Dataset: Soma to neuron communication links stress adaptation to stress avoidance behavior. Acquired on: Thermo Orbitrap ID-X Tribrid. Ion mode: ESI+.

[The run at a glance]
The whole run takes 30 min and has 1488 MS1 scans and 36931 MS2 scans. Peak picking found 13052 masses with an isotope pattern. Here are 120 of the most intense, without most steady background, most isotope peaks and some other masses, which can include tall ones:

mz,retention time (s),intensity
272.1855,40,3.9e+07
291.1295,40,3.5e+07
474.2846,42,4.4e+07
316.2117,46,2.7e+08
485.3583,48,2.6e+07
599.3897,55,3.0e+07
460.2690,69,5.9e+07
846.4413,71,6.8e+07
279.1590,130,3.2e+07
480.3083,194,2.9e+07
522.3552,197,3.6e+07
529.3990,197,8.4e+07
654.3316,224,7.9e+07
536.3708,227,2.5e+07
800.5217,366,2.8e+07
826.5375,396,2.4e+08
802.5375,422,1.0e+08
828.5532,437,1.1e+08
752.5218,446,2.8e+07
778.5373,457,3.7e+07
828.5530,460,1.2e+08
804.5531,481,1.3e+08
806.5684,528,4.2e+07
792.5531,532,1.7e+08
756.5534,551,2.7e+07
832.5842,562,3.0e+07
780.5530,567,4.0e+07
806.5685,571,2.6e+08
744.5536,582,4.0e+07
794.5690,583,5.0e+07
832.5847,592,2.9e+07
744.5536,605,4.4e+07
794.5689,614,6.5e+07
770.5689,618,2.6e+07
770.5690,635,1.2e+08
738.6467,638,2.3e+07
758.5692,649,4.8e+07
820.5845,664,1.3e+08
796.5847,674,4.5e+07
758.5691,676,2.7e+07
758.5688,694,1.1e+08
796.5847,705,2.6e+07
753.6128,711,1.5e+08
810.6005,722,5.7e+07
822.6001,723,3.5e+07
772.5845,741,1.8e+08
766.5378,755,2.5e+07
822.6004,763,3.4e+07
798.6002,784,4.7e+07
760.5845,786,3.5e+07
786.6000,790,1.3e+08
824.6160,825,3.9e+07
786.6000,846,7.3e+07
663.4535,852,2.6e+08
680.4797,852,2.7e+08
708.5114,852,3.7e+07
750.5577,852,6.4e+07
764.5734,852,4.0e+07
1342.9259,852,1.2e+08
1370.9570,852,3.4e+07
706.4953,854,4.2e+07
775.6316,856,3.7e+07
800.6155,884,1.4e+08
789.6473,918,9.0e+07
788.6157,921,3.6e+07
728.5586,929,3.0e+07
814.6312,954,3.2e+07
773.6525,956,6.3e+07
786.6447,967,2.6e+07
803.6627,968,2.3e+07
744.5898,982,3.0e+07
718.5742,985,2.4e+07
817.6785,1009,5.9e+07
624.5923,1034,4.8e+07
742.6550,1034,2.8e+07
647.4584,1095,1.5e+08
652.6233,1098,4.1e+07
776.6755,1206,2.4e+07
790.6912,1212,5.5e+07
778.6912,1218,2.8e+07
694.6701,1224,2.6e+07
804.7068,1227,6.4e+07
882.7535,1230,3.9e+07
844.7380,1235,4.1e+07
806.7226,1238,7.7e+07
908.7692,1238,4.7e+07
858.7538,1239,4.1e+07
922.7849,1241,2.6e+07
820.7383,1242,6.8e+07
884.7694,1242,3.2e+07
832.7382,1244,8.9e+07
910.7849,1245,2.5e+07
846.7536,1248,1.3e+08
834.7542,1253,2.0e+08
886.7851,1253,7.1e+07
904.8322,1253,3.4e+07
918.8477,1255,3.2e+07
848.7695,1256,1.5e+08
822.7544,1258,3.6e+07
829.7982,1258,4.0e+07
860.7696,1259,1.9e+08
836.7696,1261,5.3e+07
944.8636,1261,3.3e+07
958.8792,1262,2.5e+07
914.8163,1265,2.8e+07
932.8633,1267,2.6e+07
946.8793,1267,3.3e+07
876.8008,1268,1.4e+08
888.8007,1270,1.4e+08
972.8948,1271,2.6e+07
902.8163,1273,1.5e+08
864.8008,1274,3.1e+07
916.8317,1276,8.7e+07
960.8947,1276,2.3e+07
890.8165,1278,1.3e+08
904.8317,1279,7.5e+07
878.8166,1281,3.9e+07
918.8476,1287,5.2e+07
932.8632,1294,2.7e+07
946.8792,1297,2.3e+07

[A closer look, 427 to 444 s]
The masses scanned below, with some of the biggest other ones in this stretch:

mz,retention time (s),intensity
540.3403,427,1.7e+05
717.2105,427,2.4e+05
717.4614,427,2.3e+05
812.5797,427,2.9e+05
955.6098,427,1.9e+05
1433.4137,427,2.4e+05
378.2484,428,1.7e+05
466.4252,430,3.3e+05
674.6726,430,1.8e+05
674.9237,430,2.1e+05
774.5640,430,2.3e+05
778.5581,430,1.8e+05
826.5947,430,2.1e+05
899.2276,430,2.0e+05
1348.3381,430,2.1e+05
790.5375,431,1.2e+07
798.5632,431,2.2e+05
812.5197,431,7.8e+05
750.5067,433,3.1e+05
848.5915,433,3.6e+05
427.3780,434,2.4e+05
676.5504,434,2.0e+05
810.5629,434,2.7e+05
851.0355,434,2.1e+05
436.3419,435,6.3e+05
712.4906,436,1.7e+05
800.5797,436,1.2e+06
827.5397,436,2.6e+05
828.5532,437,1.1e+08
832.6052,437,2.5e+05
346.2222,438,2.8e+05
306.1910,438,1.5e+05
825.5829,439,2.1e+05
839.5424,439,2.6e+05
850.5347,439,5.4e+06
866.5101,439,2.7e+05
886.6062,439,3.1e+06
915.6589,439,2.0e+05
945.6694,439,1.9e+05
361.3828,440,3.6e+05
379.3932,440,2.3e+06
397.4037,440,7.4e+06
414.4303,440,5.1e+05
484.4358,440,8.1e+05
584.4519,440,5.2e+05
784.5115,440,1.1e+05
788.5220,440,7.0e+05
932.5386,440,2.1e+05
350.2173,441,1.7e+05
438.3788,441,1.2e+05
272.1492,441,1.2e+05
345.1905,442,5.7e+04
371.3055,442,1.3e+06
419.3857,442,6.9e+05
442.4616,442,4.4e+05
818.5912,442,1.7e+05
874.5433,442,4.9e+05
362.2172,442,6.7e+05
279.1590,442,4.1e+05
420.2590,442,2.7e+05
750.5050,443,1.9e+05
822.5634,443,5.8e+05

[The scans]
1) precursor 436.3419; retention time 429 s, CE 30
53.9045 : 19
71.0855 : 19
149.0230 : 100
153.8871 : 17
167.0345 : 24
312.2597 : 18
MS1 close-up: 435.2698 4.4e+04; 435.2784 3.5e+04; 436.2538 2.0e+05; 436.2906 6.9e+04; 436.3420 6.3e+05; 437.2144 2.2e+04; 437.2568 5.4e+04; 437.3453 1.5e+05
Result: C26H46NO4+; most likely C26H42O4 as [M+NH4]+. No structure assigned. Likely class: Benzene and substituted derivatives. A better scan would help confirm this.
Annotated peaks: 71.0855 C5H11+ | 149.0230 C8H5O3+ | 167.0345 C8H7O4+

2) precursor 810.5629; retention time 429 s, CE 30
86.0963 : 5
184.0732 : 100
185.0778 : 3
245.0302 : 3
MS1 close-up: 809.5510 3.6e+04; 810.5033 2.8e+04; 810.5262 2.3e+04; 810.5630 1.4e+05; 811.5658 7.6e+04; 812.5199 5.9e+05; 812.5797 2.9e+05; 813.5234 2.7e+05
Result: Ion formula probably C45H81NO9P+.
Annotated peaks: 86.0963 C5H12N+ | 184.0732 C5H15NO4P+

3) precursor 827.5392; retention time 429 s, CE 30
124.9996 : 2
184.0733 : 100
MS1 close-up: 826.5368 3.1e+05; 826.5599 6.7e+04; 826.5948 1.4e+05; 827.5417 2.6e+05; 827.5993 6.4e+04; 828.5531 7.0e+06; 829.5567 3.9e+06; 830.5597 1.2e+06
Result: Tentatively the lipid PC 40:10 (C48H76NO8P, [M+H]+). What was isolated is the M+1 isotope of that ion.

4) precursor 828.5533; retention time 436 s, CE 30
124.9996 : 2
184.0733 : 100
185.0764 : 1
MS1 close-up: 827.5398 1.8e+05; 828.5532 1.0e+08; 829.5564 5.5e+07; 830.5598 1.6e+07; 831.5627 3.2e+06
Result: C48H79NO8P+; most likely C48H78NO8P as [M+H]+. No structure assigned. Likely class: Glycerophospholipids.
Annotated peaks: 184.0733 C5H15NO4P+

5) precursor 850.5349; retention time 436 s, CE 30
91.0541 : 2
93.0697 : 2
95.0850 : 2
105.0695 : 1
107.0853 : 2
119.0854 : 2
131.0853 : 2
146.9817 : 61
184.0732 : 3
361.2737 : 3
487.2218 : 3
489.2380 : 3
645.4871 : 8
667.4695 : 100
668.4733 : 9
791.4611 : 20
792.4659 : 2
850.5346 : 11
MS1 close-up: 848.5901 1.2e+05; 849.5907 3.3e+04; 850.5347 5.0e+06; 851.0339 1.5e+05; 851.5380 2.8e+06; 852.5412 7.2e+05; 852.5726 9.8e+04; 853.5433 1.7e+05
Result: Comes out with scan 4, and together they fit one molecule, C48H78NO8P, as [M+H]+ there and [M+Na]+ here. The ion is then C48H78NNaO8P+.
Annotated peaks: 146.9817 C2H5NaO4P+ | 645.4871 C43H65O4+ | 791.4611 C45H69NaO8P+ loss of C3H9N | 850.5346 precursor

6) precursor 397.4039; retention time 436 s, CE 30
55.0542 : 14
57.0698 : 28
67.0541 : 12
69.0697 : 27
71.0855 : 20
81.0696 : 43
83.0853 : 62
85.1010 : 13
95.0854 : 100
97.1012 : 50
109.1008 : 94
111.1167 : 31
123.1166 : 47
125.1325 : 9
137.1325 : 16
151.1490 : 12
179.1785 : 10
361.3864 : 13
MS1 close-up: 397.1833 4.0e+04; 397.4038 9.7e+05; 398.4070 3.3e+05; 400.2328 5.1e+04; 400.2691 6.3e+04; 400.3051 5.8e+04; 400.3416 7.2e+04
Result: Ion formula C26H53O2+; adduct and structure open.
Annotated peaks: 55.0542 C4H7+ | 57.0698 C4H9+ | 67.0541 C5H7+ | 69.0697 C5H9+ | 71.0855 C5H11+ | 81.0696 C6H9+ | 83.0853 C6H11+ | 85.1010 C6H13+ | 95.0854 C7H11+ | 97.1012 C7H13+ | 109.1008 C8H13+ | 111.1167 C8H15+ | 123.1166 C9H15+ | 125.1325 C9H17+ | 137.1325 C10H17+ | 179.1785 C13H23+

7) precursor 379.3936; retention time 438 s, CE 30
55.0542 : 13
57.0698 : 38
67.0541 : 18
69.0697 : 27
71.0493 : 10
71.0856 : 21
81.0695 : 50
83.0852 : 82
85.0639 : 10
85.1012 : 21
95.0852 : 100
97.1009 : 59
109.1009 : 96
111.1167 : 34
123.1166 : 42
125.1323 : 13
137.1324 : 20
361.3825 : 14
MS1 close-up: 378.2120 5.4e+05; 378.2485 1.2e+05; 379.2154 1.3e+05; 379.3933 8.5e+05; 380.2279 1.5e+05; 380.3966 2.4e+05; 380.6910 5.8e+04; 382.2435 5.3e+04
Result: Ion formula C26H51O+; adduct and structure open.
Annotated peaks: 55.0542 C4H7+ | 57.0698 C4H9+ | 67.0541 C5H7+ | 69.0697 C5H9+ | 71.0493 C4H7O+ | 71.0856 C5H11+ | 81.0695 C6H9+ | 83.0852 C6H11+ | 85.0639 C5H9O+ | 85.1012 C6H13+ | 95.0852 C7H11+ | 97.1009 C7H13+ | 109.1009 C8H13+ | 111.1167 C8H15+ | 123.1166 C9H15+ | 125.1323 C9H17+ | 137.1324 C10H17+ | 361.3825 C26H49+ loss of H2O

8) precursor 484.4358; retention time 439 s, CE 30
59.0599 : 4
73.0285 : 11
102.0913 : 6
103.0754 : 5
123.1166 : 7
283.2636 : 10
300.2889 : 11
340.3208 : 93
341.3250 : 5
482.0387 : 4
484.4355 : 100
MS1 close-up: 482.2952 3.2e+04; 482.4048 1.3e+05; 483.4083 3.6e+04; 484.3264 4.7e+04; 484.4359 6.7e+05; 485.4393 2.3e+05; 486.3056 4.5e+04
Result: Ion formula C29H58NO4+; adduct and structure open. Likely class: Fatty Acyls.
Annotated peaks: 73.0285 C3H5O2+ | 102.0913 C5H12NO+ | 103.0754 C5H11O2+ | 123.1166 C9H15+ | 300.2889 C18H38NO2+ | 340.3208 C21H42NO2+ | 484.4355 precursor

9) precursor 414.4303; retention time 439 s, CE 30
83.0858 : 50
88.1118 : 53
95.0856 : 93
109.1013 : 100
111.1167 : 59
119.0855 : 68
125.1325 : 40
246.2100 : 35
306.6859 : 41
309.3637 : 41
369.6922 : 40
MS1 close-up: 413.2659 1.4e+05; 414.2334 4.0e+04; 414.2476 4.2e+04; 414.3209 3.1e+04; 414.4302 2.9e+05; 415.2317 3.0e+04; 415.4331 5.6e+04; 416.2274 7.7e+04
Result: Ion formula C26H56NO2+; adduct and structure open.
Annotated peaks: 83.0858 C6H11+ | 95.0856 C7H11+ | 109.1013 C8H13+ | 111.1167 C8H15+ | 125.1325 C9H17+

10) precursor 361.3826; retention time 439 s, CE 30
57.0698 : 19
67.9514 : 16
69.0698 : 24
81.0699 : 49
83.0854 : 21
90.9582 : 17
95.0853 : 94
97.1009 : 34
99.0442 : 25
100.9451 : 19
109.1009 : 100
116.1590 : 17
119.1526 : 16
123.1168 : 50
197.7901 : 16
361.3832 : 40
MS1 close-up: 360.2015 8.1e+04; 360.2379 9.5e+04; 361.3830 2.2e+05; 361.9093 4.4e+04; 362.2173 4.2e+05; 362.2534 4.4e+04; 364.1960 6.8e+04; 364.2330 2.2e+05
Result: Appears at about the same time as scan 7, which has this ion among its fragments, so it may be a piece broken off in the ion source. Without that clue: Ion formula C26H49+; adduct and structure open.
Annotated peaks: 57.0698 C4H9+ | 69.0698 C5H9+ | 81.0699 C6H9+ | 83.0854 C6H11+ | 95.0853 C7H11+ | 97.1009 C7H13+ | 109.1009 C8H13+ | 123.1168 C9H15+ | 361.3832 precursor

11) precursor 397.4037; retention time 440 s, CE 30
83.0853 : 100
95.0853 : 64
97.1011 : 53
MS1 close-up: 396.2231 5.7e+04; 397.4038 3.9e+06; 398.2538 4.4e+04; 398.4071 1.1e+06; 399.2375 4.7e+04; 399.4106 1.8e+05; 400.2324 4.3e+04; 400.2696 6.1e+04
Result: Ion formula C26H53O2+; adduct and structure open.
Annotated peaks: 83.0853 C6H11+ | 95.0853 C7H11+ | 97.1011 C7H13+
Possible structures for C26H52O2 [M+H]+ (probability): hexacosanoate, CCCCCCCCCCCCCCCCCCCCCCCCCC(=O)O 25% | hexacos-9-ene-1,26-diol, OCCCCCCCCC=CCCCCCCCCCCCCCCCCO 3% | 26-hydroxy-2-hexacosanone, CC(=O)CCCCCCCCCCCCCCCCCCCCCCCCO 3% | not listed 69%

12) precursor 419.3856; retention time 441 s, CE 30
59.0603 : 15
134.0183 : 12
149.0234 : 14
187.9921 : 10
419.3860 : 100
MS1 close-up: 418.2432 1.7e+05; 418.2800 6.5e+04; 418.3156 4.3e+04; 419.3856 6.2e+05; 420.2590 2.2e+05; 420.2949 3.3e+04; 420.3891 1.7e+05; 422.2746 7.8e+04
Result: Ion formula C26H52NaO2+; adduct and structure open. This ion alone may not settle the call.

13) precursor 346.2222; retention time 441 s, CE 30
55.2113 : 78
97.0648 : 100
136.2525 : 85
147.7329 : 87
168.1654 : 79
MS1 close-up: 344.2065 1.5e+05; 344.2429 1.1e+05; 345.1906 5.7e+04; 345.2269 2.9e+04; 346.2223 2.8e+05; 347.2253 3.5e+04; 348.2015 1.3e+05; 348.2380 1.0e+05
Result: Ion formula probably C17H32NO6+. A better scan would help confirm this. Some main peaks are unassigned, so the spectrum may be mixed.

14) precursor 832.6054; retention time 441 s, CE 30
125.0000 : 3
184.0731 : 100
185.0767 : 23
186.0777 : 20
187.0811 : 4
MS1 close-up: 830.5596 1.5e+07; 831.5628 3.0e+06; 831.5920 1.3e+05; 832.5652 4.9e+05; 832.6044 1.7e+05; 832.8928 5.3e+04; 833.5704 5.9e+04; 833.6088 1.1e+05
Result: Tentatively the lipid PS 39:1 (C45H86NO10P, [M+H]+). A better scan would help confirm this. The spectrum may be mixed.
Annotated peaks: 184.0731 C5H15NO4P+

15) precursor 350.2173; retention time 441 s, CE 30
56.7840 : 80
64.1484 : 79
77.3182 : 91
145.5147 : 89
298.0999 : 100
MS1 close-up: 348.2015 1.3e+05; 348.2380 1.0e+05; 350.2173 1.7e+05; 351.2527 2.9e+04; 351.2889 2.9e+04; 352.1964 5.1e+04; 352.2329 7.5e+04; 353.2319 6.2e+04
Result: Ion formula probably C16H32NO7+. This ion alone may not settle the call. Some main peaks are unassigned, so the spectrum may be mixed.

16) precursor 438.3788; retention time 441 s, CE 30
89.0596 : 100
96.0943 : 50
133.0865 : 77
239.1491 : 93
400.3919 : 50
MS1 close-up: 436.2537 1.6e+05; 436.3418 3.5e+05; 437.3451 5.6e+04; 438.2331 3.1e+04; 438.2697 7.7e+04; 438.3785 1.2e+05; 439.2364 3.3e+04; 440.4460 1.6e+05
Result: Ion formula probably C23H52NO6+.
Annotated peaks: 239.1491 C10H23O6+

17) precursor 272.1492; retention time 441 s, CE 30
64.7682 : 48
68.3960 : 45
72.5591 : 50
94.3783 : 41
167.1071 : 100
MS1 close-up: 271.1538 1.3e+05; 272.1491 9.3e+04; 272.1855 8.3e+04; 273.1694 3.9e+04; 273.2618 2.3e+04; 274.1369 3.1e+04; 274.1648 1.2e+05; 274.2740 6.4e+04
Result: Ion formula C13H22NO5+; adduct and structure open. A better scan would help confirm this. Some main peaks are unassigned, so the spectrum may be mixed.

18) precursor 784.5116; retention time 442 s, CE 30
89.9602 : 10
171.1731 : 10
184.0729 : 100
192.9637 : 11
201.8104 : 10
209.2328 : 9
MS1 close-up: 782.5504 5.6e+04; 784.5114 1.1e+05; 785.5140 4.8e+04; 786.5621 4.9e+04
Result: Tentatively the lipid PC 34:5;O2 (C42H74NO10P, [M+H]+).
Annotated peaks: 171.1731 C11H23O+ | 184.0729 C5H15NO4P+

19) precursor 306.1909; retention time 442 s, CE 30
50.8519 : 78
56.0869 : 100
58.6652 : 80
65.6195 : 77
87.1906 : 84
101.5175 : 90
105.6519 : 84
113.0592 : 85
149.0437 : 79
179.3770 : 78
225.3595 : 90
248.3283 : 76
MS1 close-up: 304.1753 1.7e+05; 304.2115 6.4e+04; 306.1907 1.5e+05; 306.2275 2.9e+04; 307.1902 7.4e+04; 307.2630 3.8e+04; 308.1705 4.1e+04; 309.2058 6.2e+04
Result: Ion formula probably C14H28NO6+. A better scan would help confirm this. Some main peaks are unassigned, so the spectrum may be mixed.

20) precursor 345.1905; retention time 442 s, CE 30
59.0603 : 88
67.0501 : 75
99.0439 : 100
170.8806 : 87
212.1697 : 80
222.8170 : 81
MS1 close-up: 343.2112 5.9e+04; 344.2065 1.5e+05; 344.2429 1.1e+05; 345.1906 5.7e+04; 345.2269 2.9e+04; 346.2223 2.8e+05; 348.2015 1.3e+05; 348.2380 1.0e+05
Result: Ion formula probably C17H29O7+. This ion alone may not settle the call. Some main peaks are unassigned, so the spectrum may be mixed.

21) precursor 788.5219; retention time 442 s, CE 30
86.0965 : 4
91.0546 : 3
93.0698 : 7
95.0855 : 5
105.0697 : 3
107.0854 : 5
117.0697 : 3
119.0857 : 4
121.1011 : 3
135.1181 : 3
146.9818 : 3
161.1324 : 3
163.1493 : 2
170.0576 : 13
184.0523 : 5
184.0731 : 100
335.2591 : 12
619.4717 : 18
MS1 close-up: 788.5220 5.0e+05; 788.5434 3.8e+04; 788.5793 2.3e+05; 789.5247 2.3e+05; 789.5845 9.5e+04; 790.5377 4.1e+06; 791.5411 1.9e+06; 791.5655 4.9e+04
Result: Ion formula probably C45H75NO8P+.
Annotated peaks: 86.0965 C5H12N+ | 93.0698 C7H9+ | 95.0855 C7H11+ | 107.0854 C8H11+ | 170.0576 C4H13NO4P+ | 184.0731 C5H15NO4P+ | 335.2591 C24H33N+• | 619.4717 C41H63O4+

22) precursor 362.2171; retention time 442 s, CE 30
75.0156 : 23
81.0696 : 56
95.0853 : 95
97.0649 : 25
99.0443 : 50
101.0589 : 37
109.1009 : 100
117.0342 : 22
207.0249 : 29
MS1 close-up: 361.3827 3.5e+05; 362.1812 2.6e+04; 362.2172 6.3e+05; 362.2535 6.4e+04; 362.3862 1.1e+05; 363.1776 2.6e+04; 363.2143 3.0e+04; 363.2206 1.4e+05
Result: Ion formula probably C17H32NO7+.
Annotated peaks: 81.0696 C6H9+ | 95.0853 C7H11+ | 97.0649 C6H9O+ | 99.0443 C5H7O2+ | 101.0589 C5H9O2+ | 109.1009 C8H13+ | 117.0342 C8H5O+

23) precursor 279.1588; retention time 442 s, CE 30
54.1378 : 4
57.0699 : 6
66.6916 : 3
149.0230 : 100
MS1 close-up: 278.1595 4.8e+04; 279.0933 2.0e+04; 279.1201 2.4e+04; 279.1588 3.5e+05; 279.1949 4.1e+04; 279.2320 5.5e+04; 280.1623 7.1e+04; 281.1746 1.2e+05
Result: [M+H]+ of C16H22O4; a weak lead is Dibutyl phthalate, CCCCOC(=O)c1ccccc1C(=O)OCCCC or something close to it. A better scan would help confirm this.
Annotated peaks: 57.0699 C4H9+ | 149.0230 C8H5O3+

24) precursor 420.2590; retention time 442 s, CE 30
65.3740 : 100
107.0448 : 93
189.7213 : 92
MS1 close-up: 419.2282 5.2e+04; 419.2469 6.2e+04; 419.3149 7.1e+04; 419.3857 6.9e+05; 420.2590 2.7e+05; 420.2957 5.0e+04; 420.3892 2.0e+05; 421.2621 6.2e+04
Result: Ion formula probably C20H38NO8+. A better scan would help confirm this.

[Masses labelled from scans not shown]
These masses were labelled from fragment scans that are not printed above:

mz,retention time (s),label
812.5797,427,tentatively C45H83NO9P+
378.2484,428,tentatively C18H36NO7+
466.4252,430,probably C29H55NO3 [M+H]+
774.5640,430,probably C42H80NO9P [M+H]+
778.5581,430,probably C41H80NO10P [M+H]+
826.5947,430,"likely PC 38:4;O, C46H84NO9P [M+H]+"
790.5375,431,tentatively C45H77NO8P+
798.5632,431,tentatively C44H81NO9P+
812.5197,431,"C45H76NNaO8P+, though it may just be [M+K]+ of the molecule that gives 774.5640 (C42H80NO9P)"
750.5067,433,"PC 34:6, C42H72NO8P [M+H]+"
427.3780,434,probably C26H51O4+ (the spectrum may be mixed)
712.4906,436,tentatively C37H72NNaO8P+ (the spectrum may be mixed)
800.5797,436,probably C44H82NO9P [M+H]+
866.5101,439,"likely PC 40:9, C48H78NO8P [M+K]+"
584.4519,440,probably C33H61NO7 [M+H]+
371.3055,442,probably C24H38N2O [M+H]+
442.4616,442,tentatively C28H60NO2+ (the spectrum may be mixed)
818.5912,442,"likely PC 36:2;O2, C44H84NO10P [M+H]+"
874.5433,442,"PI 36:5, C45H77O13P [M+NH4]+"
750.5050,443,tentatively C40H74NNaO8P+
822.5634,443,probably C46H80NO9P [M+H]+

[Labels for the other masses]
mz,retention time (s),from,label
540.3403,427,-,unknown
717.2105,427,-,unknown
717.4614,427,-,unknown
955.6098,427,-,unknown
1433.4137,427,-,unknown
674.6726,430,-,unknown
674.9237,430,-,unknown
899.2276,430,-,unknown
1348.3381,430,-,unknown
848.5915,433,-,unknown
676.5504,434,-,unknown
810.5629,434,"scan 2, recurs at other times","tentatively C45H81NO9P+ (perhaps background, or a peak's tail)"
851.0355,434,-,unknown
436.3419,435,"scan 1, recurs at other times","probably C26H42O4 [M+NH4]+ (perhaps background, or a peak's tail)"
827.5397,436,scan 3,perhaps an isotope peak of C48H77NO8P+
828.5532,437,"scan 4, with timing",probably [M+H]+ of the molecule that gives 866.5101 (likely PC 40:9)
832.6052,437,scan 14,"tentatively PS 39:1, C45H86NO10P [M+H]+ (the spectrum may be mixed)"
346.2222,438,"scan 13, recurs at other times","tentatively C17H32NO6+ (the spectrum may be mixed) (perhaps background, or a peak's tail)"
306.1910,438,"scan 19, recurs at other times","tentatively C14H28NO6+ (the spectrum may be mixed) (perhaps background, or a peak's tail)"
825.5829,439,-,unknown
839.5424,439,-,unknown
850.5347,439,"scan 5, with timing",probably [M+Na]+ of the molecule that gives 866.5101 (likely PC 40:9)
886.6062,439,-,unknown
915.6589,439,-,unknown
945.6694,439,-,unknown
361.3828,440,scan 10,C26H49+
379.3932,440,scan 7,C26H51O+
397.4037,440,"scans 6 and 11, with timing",probably [M+H]+ of the molecule that gives 419.3857 (C26H52O2)
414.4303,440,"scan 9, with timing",probably [M+NH4]+ of the molecule that gives 419.3857 (C26H52O2)
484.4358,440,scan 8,C29H58NO4+
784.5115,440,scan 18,"tentatively PC 34:5;O2, C42H74NO10P [M+H]+"
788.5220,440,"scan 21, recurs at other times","tentatively C45H75NO8P+ (perhaps background, or a peak's tail)"
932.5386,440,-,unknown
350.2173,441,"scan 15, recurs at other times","tentatively C16H32NO7+ (the spectrum may be mixed) (perhaps background, or a peak's tail)"
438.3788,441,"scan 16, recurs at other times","tentatively C23H52NO6+ (perhaps background, or a peak's tail)"
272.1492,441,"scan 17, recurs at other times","probably C13H22NO5+ (the spectrum may be mixed) (perhaps background, or a peak's tail)"
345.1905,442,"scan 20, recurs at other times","tentatively C17H29O7+ (the spectrum may be mixed) (perhaps background, or a peak's tail)"
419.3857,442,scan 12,"probably C26H52NaO2+, which with 397.4037 and 414.4303 fits [M+Na]+ of C26H52O2"
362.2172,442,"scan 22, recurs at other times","tentatively C17H32NO7+ (perhaps background, or a peak's tail)"
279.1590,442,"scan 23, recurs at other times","tentatively Dibutyl phthalate or an isomer, C16H22O4 [M+H]+, usually a lab contaminant (perhaps background, or a peak's tail)"
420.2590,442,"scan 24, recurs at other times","tentatively C20H38NO8+ (perhaps background, or a peak's tail)"

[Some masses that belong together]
- At 439 s, 3 masses probably come from one molecule, likely PC 40:9 (C48H78NO8P): 866.5101 [M+K]+, 828.5532 [M+H]+ and 850.5347 [M+Na]+.
- At 442 s, 3 masses probably come from one molecule, C26H52O2: 419.3857 [M+Na]+, 397.4037 [M+H]+ and 414.4303 [M+NH4]+.